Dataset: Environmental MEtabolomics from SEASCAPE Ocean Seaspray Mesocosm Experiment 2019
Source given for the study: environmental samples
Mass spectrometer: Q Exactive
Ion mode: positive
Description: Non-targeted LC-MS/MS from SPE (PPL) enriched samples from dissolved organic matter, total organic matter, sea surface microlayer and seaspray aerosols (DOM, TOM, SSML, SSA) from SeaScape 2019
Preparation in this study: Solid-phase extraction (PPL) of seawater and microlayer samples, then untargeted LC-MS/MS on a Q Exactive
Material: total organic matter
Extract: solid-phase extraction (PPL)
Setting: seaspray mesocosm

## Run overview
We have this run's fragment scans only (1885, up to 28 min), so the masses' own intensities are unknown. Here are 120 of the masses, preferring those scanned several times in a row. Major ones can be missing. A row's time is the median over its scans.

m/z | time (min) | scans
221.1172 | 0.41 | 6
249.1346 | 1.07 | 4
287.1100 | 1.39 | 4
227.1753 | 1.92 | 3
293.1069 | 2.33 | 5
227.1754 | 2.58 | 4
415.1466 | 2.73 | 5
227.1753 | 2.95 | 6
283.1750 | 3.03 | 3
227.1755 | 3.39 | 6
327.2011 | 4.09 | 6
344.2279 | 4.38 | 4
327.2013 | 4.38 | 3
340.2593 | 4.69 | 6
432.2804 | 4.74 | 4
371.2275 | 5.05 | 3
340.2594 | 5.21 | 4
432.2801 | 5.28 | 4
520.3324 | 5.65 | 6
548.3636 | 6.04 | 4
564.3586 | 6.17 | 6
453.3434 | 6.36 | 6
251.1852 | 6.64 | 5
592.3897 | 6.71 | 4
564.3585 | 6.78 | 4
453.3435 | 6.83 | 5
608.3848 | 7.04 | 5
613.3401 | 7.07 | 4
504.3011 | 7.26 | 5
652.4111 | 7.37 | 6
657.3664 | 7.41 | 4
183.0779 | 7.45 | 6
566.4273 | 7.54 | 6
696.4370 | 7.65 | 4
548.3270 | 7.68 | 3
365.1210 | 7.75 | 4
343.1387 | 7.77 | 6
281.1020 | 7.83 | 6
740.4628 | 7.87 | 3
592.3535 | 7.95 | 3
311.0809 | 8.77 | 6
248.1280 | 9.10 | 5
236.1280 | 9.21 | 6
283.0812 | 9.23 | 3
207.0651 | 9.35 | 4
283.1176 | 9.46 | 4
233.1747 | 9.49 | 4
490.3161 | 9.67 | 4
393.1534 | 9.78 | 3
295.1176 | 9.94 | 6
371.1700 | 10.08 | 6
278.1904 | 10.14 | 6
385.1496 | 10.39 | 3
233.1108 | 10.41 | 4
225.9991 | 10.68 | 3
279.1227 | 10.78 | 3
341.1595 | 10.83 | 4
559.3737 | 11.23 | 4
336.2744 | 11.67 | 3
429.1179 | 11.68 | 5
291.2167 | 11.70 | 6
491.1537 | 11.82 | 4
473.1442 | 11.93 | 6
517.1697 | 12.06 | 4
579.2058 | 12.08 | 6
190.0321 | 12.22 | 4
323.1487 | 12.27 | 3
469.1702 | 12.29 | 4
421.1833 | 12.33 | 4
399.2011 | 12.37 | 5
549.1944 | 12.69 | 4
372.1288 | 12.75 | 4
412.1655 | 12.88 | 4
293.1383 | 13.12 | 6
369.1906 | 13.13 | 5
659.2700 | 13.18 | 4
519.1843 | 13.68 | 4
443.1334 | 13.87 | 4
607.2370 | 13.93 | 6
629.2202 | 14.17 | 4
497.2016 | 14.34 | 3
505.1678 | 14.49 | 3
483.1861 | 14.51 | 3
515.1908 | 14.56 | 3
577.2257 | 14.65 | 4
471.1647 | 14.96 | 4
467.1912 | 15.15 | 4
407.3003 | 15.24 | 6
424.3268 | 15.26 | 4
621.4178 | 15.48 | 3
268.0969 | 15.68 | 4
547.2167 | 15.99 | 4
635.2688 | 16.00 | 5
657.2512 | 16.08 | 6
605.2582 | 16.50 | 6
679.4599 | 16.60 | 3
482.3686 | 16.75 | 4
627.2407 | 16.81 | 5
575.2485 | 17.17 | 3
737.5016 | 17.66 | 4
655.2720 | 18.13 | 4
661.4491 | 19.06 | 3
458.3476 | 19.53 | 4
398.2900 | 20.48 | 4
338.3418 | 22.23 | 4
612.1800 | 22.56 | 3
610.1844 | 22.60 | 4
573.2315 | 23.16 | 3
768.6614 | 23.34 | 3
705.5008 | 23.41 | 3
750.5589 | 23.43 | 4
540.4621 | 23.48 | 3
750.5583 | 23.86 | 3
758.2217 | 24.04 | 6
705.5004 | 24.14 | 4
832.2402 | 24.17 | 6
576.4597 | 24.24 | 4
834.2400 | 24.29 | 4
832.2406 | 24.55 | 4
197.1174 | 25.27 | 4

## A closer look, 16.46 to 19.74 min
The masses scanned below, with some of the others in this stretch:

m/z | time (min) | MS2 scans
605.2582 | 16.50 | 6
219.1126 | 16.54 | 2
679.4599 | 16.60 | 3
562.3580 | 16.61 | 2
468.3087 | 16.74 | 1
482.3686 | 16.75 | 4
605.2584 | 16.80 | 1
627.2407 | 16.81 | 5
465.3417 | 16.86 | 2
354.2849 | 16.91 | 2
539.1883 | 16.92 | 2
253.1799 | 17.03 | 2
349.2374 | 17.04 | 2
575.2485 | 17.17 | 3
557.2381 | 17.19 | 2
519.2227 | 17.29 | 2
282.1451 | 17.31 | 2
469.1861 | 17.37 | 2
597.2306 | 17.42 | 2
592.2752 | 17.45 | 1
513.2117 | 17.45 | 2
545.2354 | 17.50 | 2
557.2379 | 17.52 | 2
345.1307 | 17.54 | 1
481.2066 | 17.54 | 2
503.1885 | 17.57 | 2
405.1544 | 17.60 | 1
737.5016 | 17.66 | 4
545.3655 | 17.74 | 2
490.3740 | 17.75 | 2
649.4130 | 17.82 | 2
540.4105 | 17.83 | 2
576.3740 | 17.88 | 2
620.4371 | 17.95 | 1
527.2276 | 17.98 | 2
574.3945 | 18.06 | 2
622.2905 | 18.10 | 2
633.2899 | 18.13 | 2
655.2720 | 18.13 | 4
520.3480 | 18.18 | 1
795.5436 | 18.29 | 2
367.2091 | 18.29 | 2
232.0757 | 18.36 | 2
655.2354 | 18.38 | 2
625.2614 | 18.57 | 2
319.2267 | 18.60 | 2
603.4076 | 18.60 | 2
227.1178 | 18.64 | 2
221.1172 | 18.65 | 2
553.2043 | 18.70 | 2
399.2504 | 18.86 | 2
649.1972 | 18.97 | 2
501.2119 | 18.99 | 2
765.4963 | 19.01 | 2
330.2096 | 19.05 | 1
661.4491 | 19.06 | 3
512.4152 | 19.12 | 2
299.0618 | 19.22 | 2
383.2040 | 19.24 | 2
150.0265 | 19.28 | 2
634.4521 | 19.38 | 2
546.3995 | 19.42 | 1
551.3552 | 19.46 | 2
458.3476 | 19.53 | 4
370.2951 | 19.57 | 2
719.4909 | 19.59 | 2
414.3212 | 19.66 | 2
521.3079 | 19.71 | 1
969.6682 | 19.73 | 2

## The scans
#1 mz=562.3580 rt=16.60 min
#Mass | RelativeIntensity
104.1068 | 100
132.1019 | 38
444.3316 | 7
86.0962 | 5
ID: Low-mass fragments fit 132.1019 C6H14NO2+, 104.1068 C5H14NO+, 86.0962 C5H12N+. Ranked ion formulas (unconfirmed): C28H52NO10+, score 0.76. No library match.

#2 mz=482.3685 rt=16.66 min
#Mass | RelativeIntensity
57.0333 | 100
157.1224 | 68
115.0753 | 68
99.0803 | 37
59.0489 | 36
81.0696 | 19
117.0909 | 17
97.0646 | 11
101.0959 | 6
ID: Ion C24H52NO8+, likely [M+NH4]+ of C24H48O8; structure open. Confidence 0.89. Class: Organooxygen compounds.
Peaks: 157.1224 C9H17O2+ | 117.0909 C6H13O2+ | 115.0753 C6H11O2+ | 101.0959 C6H13O+ | 99.0803 C6H11O+ | 97.0646 C6H9O+ | 81.0696 C6H9+ | 59.0489 C3H7O+ | 57.0333 C3H5O+
Chance of each structure for C24H48O8 [M+NH4]+: C=CCOCC(C)OCC(C)OCC(C)OCC(C)OCC(C)OCC(C)OCC(C)O (in silico) 0.22 | not listed 0.78

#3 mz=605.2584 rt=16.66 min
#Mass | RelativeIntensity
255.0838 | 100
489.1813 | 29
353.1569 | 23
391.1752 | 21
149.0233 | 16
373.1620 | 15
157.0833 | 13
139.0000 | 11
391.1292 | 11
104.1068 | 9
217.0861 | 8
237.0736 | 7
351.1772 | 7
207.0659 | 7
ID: Ion formula probably C31H41O12+. This scan alone may not settle the call.

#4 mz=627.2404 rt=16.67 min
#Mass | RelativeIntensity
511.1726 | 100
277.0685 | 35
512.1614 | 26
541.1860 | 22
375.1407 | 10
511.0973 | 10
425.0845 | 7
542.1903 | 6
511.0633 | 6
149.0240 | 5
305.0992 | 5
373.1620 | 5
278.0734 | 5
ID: Ion C31H40NaO12+, likely [M+Na]+ of C31H40O12; structure open. This scan alone may not settle the call. Confidence 0.91.
Peaks: 425.0845 C20H18NaO9+ | 375.1407 C18H24NaO7+ | 373.1620 C19H26NaO6+ | 305.0992 C14H18NaO6+ | 277.0685 C12H14NaO6+ | 149.0240 C8H5O3+

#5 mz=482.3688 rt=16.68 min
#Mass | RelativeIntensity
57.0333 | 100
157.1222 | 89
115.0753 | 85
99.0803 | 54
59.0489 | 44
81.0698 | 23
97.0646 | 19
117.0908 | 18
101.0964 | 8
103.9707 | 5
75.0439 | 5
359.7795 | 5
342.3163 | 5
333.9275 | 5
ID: Ion C24H52NO8+, likely [M+NH4]+ of C24H48O8; structure open. Confidence 0.88. Class: Organooxygen compounds.
Peaks: 157.1222 C9H17O2+ | 117.0908 C6H13O2+ | 115.0753 C6H11O2+ | 101.0964 C6H13O+ | 99.0803 C6H11O+ | 97.0646 C6H9O+ | 81.0698 C6H9+ | 75.0439 C3H7O2+ | 59.0489 C3H7O+ | 57.0333 C3H5O+
Chance of each structure for C24H48O8 [M+NH4]+: C=CCOCC(C)OCC(C)OCC(C)OCC(C)OCC(C)OCC(C)OCC(C)O (in silico) 0.22 | not listed 0.78

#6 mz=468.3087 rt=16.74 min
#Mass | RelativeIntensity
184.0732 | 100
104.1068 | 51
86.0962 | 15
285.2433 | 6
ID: Ion formula C22H47NO7P+; adduct and structure open. Confidence 1.00. Class: Glycerophospholipids.
Peaks: 184.0732 C5H15NO4P+ | 104.1068 C5H14NO+ | 86.0962 C5H12N+

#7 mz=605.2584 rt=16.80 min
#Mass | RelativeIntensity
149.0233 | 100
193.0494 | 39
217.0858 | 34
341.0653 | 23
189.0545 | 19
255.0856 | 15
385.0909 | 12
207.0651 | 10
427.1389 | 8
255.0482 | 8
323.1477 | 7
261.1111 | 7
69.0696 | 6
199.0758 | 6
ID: Elutes with scan 4, and together they fit one molecule, C31H40O12, as [M+Na]+ there and [M+H]+ here. So this ion is probably C31H41O12+.
Peaks: 427.1389 C23H23O8+ | 385.0909 C20H17O8+ | 341.0653 C18H13O7+ | 261.1111 C15H17O4+ | 255.0856 C12H15O6+ | 217.0858 C13H13O3+ | 207.0651 C11H11O4+ | 199.0758 C13H11O2+ | 193.0494 C10H9O4+ | 189.0545 C11H9O3+ | 149.0233 C8H5O3+ | 69.0696 C5H9+

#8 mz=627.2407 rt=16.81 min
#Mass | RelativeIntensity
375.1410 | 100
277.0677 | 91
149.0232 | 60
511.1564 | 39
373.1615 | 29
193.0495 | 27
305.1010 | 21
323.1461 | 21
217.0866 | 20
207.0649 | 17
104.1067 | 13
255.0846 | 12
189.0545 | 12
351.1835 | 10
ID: Ion C31H40NaO12+, likely [M+Na]+ of C31H40O12; structure open. Confidence 0.83.
Peaks: 511.1564 C25H28NaO10+ | 375.1410 C18H24NaO7+ | 373.1615 C19H26NaO6+ | 323.1461 C15H24NaO6+ | 305.1010 C16H17O6+ | 277.0677 C12H14NaO6+ | 255.0846 C10H16NaO6+ | 217.0866 C13H13O3+ | 207.0649 C11H11O4+ | 193.0495 C10H9O4+ | 189.0545 C11H9O3+ | 149.0232 C8H5O3+

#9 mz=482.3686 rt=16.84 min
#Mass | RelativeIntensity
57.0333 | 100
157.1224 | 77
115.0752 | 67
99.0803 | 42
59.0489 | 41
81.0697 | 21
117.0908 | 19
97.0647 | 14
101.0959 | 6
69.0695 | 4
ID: Ion C24H52NO8+, likely [M+NH4]+ of C24H48O8; structure open. Confidence 0.89. Class: Organooxygen compounds.
Peaks: 157.1224 C9H17O2+ | 117.0908 C6H13O2+ | 115.0752 C6H11O2+ | 101.0959 C6H13O+ | 99.0803 C6H11O+ | 97.0647 C6H9O+ | 81.0697 C6H9+ | 69.0695 C5H9+ | 59.0489 C3H7O+ | 57.0333 C3H5O+
Chance of each structure for C24H48O8 [M+NH4]+: C=CCOCC(C)OCC(C)OCC(C)OCC(C)OCC(C)OCC(C)OCC(C)O (in silico) 0.22 | not listed 0.78

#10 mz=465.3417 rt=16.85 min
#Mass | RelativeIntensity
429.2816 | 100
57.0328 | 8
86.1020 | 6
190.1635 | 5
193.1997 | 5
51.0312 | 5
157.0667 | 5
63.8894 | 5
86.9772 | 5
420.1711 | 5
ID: Ion formula C24H49O8+; adduct and structure open. This scan alone may not settle the call.

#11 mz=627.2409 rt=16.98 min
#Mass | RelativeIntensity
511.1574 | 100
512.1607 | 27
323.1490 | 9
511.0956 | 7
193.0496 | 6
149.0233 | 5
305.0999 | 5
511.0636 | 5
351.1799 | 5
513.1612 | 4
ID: Ion C31H40NaO12+, likely [M+Na]+ of C31H40O12; structure open. Confidence 0.77. Class: Benzene and substituted derivatives.
Peaks: 511.1574 C25H28NaO10+ | 351.1799 C19H27O6+ | 323.1490 C17H23O6+ | 305.0999 C14H18NaO6+ | 193.0496 C10H9O4+ | 149.0233 C8H5O3+

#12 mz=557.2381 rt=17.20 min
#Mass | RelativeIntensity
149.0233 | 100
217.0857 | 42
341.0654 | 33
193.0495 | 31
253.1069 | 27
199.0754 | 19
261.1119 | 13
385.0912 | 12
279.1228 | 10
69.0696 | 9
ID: Ion formula probably C30H37O10+. Confidence 0.57.
Peaks: 385.0912 C20H17O8+ | 341.0654 C18H13O7+ | 279.1228 C15H19O5+ | 261.1119 C15H17O4+ | 253.1069 C13H17O5+ | 217.0857 C13H13O3+ | 199.0754 C13H11O2+ | 193.0495 C10H9O4+ | 149.0233 C8H5O3+ | 69.0696 C5H9+

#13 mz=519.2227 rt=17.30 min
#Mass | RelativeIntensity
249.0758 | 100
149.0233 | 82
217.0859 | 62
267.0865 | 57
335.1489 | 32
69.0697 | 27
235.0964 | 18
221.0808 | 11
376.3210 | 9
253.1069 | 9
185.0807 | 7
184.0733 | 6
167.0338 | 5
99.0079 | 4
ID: Ranked ion formulas (unconfirmed): C27H35O10+, score 0.86. Assuming C27H35O10+: fragments: 335.1489 C18H23O6+, 267.0865 C13H15O6+, 253.1069 C13H17O5+, 249.0758 C13H13O5+, 235.0964 C13H15O4+, 221.0808 C12H13O4+, 217.0859 C13H13O3+, 185.0807 C9H13O4+, 167.0338 C8H7O4+, 149.0233 C8H5O3+, 99.0079 C4H3O3+, 69.0697 C5H9+. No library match.

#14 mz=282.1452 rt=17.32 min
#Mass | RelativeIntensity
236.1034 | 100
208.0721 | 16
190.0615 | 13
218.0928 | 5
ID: Tentatively CCOC(=O)C(=CNc1cc(C)nn1C)C(=O)OCC (C13H19N3O4, [M+H]+). Confidence 0.52.
Peaks: 236.1034 C11H14N3O3+ loss of C2H6O | 218.0928 C11H12N3O2+ | 208.0721 C9H10N3O3+ loss of C4H10O | 190.0615 C11H10O3+•
Chance of each structure for C13H19N3O4 [M+H]+: CCOC(=O)C(=CNc1cc(C)nn1C)C(=O)OCC 0.52 | CCOC(=O)C(=CNc1ccnn1CC)C(=O)OCC 0.06 | CCOC(=O)Nc1cc(NC(=O)OCC)c(C)nc1C 0.05 | not listed 0.37

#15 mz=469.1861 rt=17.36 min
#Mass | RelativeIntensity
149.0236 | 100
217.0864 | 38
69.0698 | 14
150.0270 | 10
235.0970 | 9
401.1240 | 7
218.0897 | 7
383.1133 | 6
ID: Ion formula probably C26H29O8+. Confidence 0.58.
Peaks: 401.1240 C21H21O8+ loss of C5H8 | 383.1133 C21H19O7+ loss of C5H10O | 235.0970 C13H15O4+ | 217.0864 C13H13O3+ | 149.0236 C8H5O3+ | 69.0698 C5H9+

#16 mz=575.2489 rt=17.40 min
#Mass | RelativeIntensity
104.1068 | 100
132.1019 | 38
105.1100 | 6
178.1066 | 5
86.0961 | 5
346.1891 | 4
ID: Ion formula C30H39O11+; adduct and structure open. This scan alone may not settle the call. Some main peaks are unassigned, so the spectrum may be mixed.

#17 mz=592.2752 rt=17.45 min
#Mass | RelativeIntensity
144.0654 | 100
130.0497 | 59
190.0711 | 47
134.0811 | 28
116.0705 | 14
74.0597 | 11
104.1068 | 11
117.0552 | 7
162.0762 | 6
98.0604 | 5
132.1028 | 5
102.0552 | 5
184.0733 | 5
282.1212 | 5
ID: Ion formula probably C30H42NO11+. This ion alone may not settle the call. Confidence 0.57.
Peaks: 190.0711 C7H12NO5+ | 162.0762 C6H12NO4+ | 117.0552 C5H9O3+

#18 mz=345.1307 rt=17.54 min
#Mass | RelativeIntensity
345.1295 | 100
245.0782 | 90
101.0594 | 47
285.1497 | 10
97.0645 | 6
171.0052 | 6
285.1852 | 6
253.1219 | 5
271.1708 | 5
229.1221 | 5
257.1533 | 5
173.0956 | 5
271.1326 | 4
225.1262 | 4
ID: Ion formula C17H22NaO6+; adduct and structure open. Confidence 0.99. Class: Benzene and substituted derivatives. Possibly formed in the source.
Peaks: 345.1295 C17H22NaO6+ precursor | 271.1326 C17H19O3+ | 253.1219 C17H17O2+ | 245.0782 C12H14NaO4+ | 229.1221 C15H17O2+ | 173.0956 C12H13O+ | 101.0594 C5H9O2+ | 97.0645 C6H9O+

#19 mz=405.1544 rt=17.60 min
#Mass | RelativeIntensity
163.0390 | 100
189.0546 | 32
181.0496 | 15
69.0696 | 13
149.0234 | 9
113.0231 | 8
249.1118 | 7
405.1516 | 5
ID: Ion formula probably C21H25O8+. Confidence 0.60.
Peaks: 405.1516 C21H25O8+ precursor | 249.1118 C14H17O4+ | 189.0546 C11H9O3+ | 181.0496 C9H9O4+ | 163.0390 C9H7O3+ | 149.0234 C8H5O3+ | 113.0231 C5H5O3+ | 69.0696 C5H9+

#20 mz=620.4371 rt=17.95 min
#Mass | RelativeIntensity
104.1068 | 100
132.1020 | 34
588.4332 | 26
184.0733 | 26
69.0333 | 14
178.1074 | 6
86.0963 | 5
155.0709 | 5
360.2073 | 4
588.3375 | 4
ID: Low-mass fragments fit 132.1020 C6H14NO2+, 104.1068 C5H14NO+, 69.0333 C4H5O+. No formula scored well. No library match.

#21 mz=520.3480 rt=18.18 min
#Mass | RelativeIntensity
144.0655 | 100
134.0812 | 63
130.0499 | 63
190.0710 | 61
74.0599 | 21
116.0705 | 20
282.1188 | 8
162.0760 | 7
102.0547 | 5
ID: Low-mass fragments fit 162.0760 C6H12NO4+, 144.0655 C6H10NO3+, 134.0812 C5H12NO3+, 130.0499 C5H8NO3+, 116.0705 C5H10NO2+, 74.0599 C3H8NO+. No formula scored well. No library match.

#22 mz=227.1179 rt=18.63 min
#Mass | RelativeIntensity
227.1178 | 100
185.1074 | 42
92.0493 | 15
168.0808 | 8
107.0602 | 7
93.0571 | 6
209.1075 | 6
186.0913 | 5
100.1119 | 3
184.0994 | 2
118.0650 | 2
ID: Ion formula C14H15N2O+; adduct and structure open. Confidence 1.00. Class: Benzene and substituted derivatives.
Peaks: 227.1178 C14H15N2O+ precursor | 209.1075 C14H13N2+ loss of H2O | 186.0913 C12H12NO+ loss of C2H3N | 185.1074 C12H13N2+ loss of C2H2O | 168.0808 C12H10N+ loss of C2H5NO | 118.0650 C8H8N+ | 107.0602 C6H7N2+ | 93.0571 C6H7N+• | 92.0493 C6H6N+

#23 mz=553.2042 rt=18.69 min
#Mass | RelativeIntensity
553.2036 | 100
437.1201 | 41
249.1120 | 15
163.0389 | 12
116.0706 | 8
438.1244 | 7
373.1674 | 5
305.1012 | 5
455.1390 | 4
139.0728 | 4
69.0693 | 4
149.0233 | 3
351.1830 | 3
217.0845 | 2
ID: Ion C28H34NaO10+, likely [M+Na]+ of C28H34O10; structure open. Confidence 0.95.
Peaks: 553.2036 C28H34NaO10+ precursor | 437.1201 C22H22NaO8+ | 305.1012 C16H17O6+ | 249.1120 C14H17O4+ | 163.0389 C9H7O3+ | 149.0233 C8H5O3+ | 139.0728 C6H12NaO2+ | 69.0693 C5H9+

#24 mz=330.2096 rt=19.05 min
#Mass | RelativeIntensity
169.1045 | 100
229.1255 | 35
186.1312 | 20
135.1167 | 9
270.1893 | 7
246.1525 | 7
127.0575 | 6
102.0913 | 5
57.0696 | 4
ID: Ion C17H32NO3S+, likely [M+H]+ of C17H31NO3S; structure open. Confidence 0.92. Class: Carboxylic acids and derivatives.
Peaks: 270.1893 C15H28NOS+ loss of C2H4O2 | 246.1525 C12H24NO2S+ loss of C5H8O | 229.1255 C12H21O2S+ | 186.1312 C10H20NS+ | 169.1045 C10H17S+ | 135.1167 C10H15+ | 127.0575 C7H11S+ | 102.0913 C5H12NO+ | 57.0696 C4H9+

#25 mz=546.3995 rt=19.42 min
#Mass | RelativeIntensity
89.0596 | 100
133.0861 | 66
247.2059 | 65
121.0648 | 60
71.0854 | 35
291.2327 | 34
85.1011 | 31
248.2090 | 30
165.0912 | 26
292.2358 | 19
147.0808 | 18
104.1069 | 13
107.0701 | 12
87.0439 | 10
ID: Tentatively CCCCCCCCCc1ccc(OCCOCCOCCOCCOCCOCCOCCO)cc1 or a related isomer (C29H52O8, [M+NH4]+). Confidence 0.52. Class: Benzene and substituted derivatives.
Peaks: 291.2327 C19H31O2+ | 247.2059 C17H27O+ | 165.0912 C10H13O2+ | 147.0808 C10H11O+ | 121.0648 C8H9O+ | 107.0701 C4H11O3+ | 87.0439 C4H7O2+ | 85.1011 C6H13+ | 71.0854 C5H11+
Chance of each structure for C29H52O8 [M+NH4]+: CCCCCCCCCc1ccc(OCCOCCOCCOCCOCCOCCOCCO)cc1 0.21 | CCCCCCC(C)(C)c1ccc(OCCOCCOCCOCCOCCOCCOCCO)cc1 0.18 | not listed 0.61

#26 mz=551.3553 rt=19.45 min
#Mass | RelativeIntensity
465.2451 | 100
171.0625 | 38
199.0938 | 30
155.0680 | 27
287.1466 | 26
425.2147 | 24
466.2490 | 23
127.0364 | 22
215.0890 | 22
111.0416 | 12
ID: Elutes with scan 25, and together they fit one molecule, C29H52O8, as [M+NH4]+ there and [M+Na]+ here. The ion is then C29H52NaO8+.
Peaks: 465.2451 C23H38NaO8+ loss of C6H14 | 425.2147 C20H34NaO8+ | 287.1466 C12H24NaO6+ | 215.0890 C8H16NaO5+ | 199.0938 C8H16NaO4+ | 171.0625 C6H12NaO4+ | 155.0680 C6H12NaO3+ | 127.0364 C4H8NaO3+ | 111.0416 C4H8NaO2+
Chance of each structure for C29H52O8 [M+Na]+: CCCCCCC(C)(C)c1ccc(OCCOCCOCCOCCOCCOCCOCCO)cc1 0.48 | CCC(C)(C)CC(C)(C)c1ccc(OCCOCCOCCOCCOCCOCCOCCO)cc1 (in silico) 0.03 | not listed 0.49

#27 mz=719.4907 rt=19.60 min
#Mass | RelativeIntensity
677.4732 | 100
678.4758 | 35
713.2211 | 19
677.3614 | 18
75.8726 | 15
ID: Ion formula probably C36H72NaO12+. This ion alone may not settle the call.

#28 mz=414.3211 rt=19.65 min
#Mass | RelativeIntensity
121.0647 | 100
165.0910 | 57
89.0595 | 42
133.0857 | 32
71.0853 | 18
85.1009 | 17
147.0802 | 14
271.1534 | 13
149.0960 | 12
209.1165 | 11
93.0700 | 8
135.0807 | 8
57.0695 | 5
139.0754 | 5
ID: Tentatively nonoxynol 4, CCCCCCCCCc1ccc(OCCOCCOCCOCCO)cc1 or a related isomer (C23H40O5, [M+NH4]+). Confidence 0.51.
Peaks: 271.1534 C14H23O5+ | 209.1165 C12H17O3+ | 165.0910 C10H13O2+ | 149.0960 C10H13O+ | 147.0802 C10H11O+ | 139.0754 C8H11O2+ | 135.0807 C9H11O+ | 121.0647 C8H9O+ | 93.0700 C7H9+ | 85.1009 C6H13+ | 71.0853 C5H11+ | 57.0695 C4H9+

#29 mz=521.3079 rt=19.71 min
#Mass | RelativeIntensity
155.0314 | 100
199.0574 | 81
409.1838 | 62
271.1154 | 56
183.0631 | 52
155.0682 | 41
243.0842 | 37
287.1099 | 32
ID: Ion formula probably C27H46NaO8+. This scan alone may not settle the call. Confidence 0.75.
Peaks: 409.1838 C19H30NaO8+ | 287.1099 C11H20NaO7+ | 271.1154 C11H20NaO6+ | 243.0842 C9H16NaO6+ | 199.0574 C7H12NaO5+ | 183.0631 C7H12NaO4+ | 155.0682 C6H12NaO3+ | 155.0314 C5H8NaO4+

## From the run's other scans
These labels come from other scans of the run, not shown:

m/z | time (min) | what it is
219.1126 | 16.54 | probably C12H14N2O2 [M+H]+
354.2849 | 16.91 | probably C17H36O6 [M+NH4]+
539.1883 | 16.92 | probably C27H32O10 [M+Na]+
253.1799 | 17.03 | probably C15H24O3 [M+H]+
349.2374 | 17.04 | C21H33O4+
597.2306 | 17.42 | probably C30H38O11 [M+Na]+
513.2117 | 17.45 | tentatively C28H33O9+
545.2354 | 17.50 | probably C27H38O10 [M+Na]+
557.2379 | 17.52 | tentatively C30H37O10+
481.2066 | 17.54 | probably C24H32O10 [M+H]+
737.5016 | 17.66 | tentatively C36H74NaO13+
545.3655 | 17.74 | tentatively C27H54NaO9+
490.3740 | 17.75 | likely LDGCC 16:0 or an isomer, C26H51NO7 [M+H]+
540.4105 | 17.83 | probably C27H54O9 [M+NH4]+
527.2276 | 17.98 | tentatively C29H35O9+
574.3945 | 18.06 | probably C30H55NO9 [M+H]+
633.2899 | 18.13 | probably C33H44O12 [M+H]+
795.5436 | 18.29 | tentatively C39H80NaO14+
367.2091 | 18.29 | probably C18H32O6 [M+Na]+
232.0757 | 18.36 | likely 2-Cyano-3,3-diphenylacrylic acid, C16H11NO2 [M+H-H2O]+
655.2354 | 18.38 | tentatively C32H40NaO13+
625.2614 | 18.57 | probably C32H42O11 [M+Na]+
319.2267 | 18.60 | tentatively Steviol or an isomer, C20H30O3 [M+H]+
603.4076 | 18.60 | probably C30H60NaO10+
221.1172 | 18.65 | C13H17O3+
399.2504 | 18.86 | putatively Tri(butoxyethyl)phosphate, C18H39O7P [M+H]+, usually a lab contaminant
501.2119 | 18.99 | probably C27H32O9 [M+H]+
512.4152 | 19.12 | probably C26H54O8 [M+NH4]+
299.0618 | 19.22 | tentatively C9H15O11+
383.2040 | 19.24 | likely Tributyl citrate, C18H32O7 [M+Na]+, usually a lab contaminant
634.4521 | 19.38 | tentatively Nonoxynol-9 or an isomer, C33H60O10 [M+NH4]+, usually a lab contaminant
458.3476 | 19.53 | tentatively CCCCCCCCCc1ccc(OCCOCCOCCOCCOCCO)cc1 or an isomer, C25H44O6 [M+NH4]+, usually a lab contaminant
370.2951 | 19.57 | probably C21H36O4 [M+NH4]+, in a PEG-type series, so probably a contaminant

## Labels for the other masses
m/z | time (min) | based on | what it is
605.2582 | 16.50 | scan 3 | tentatively C31H41O12+
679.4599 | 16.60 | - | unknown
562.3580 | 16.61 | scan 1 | unknown
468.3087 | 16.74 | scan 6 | C22H47NO7P+
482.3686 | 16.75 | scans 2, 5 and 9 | probably C24H48O8 [M+NH4]+
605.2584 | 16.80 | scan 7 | probably C31H40O12 [M+H]+
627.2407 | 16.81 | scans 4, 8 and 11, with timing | probably [M+Na]+ of the molecule that gives 605.2584 (C31H40O12)
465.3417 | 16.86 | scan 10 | probably C24H49O8+
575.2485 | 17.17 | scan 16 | probably C30H39O11+ (the spectrum may be mixed)
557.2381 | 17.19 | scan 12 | tentatively C30H37O10+
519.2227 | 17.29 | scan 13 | unknown
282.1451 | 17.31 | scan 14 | tentatively CCOC(=O)C(=CNc1cc(C)nn1C)C(=O)OCC, C13H19N3O4 [M+H]+
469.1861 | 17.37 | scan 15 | tentatively C26H29O8+
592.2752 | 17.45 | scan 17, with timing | probably [M+NH4]+ of the molecule that gives 597.2306 (C30H38O11)
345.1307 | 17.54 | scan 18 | C17H22NaO6+
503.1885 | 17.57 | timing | probably [M+Na]+ of the molecule that gives 481.2066 (C24H32O10)
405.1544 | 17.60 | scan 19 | tentatively C21H25O8+
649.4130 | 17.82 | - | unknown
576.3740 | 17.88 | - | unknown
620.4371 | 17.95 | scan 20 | unknown
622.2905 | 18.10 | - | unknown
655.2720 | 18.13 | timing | probably [M+Na]+ of the molecule that gives 633.2899 (C33H44O12)
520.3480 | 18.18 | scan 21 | unknown
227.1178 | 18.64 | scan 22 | C14H15N2O+
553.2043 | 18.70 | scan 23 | probably C28H34O10 [M+Na]+
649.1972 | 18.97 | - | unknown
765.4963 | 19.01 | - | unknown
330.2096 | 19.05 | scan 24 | probably C17H31NO3S [M+H]+
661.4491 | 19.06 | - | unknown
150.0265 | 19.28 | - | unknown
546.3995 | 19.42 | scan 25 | tentatively CCCCCCCCCc1ccc(OCCOCCOCCOCCOCCOCCOCCO)cc1 or an isomer, C29H52O8 [M+NH4]+, usually a lab contaminant
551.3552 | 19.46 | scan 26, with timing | probably [M+Na]+ of the molecule that gives 546.3995 (tentatively CCCCCCCCCc1ccc(OCCOCCOCCOCCOCCOCCOCCO)cc1 or an isomer), usually a lab contaminant
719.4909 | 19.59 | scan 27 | tentatively C36H72NaO12+
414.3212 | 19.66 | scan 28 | tentatively nonoxynol 4 or an isomer, C23H40O5 [M+NH4]+, usually a lab contaminant
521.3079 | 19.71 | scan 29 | tentatively C27H46NaO8+
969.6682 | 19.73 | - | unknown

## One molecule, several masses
- At 16.80 min, 2 masses probably come from one molecule, C31H40O12: 605.2584 [M+H]+ and 627.2407 [M+Na]+.
- At 17.42 min, 2 masses probably come from one molecule, C30H38O11: 597.2306 [M+Na]+ and 592.2752 [M+NH4]+.
- At 17.54 min, 2 masses probably come from one molecule, C24H32O10: 481.2066 [M+H]+ and 503.1885 [M+Na]+.
- At 18.13 min, 2 masses probably come from one molecule, C33H44O12: 633.2899 [M+H]+ and 655.2720 [M+Na]+.
- At 19.42 min, 2 masses probably come from one molecule, tentatively CCCCCCCCCc1ccc(OCCOCCOCCOCCOCCOCCOCCO)cc1 or an isomer (C29H52O8), usually a lab contaminant: 546.3995 [M+NH4]+ and 551.3552 [M+Na]+.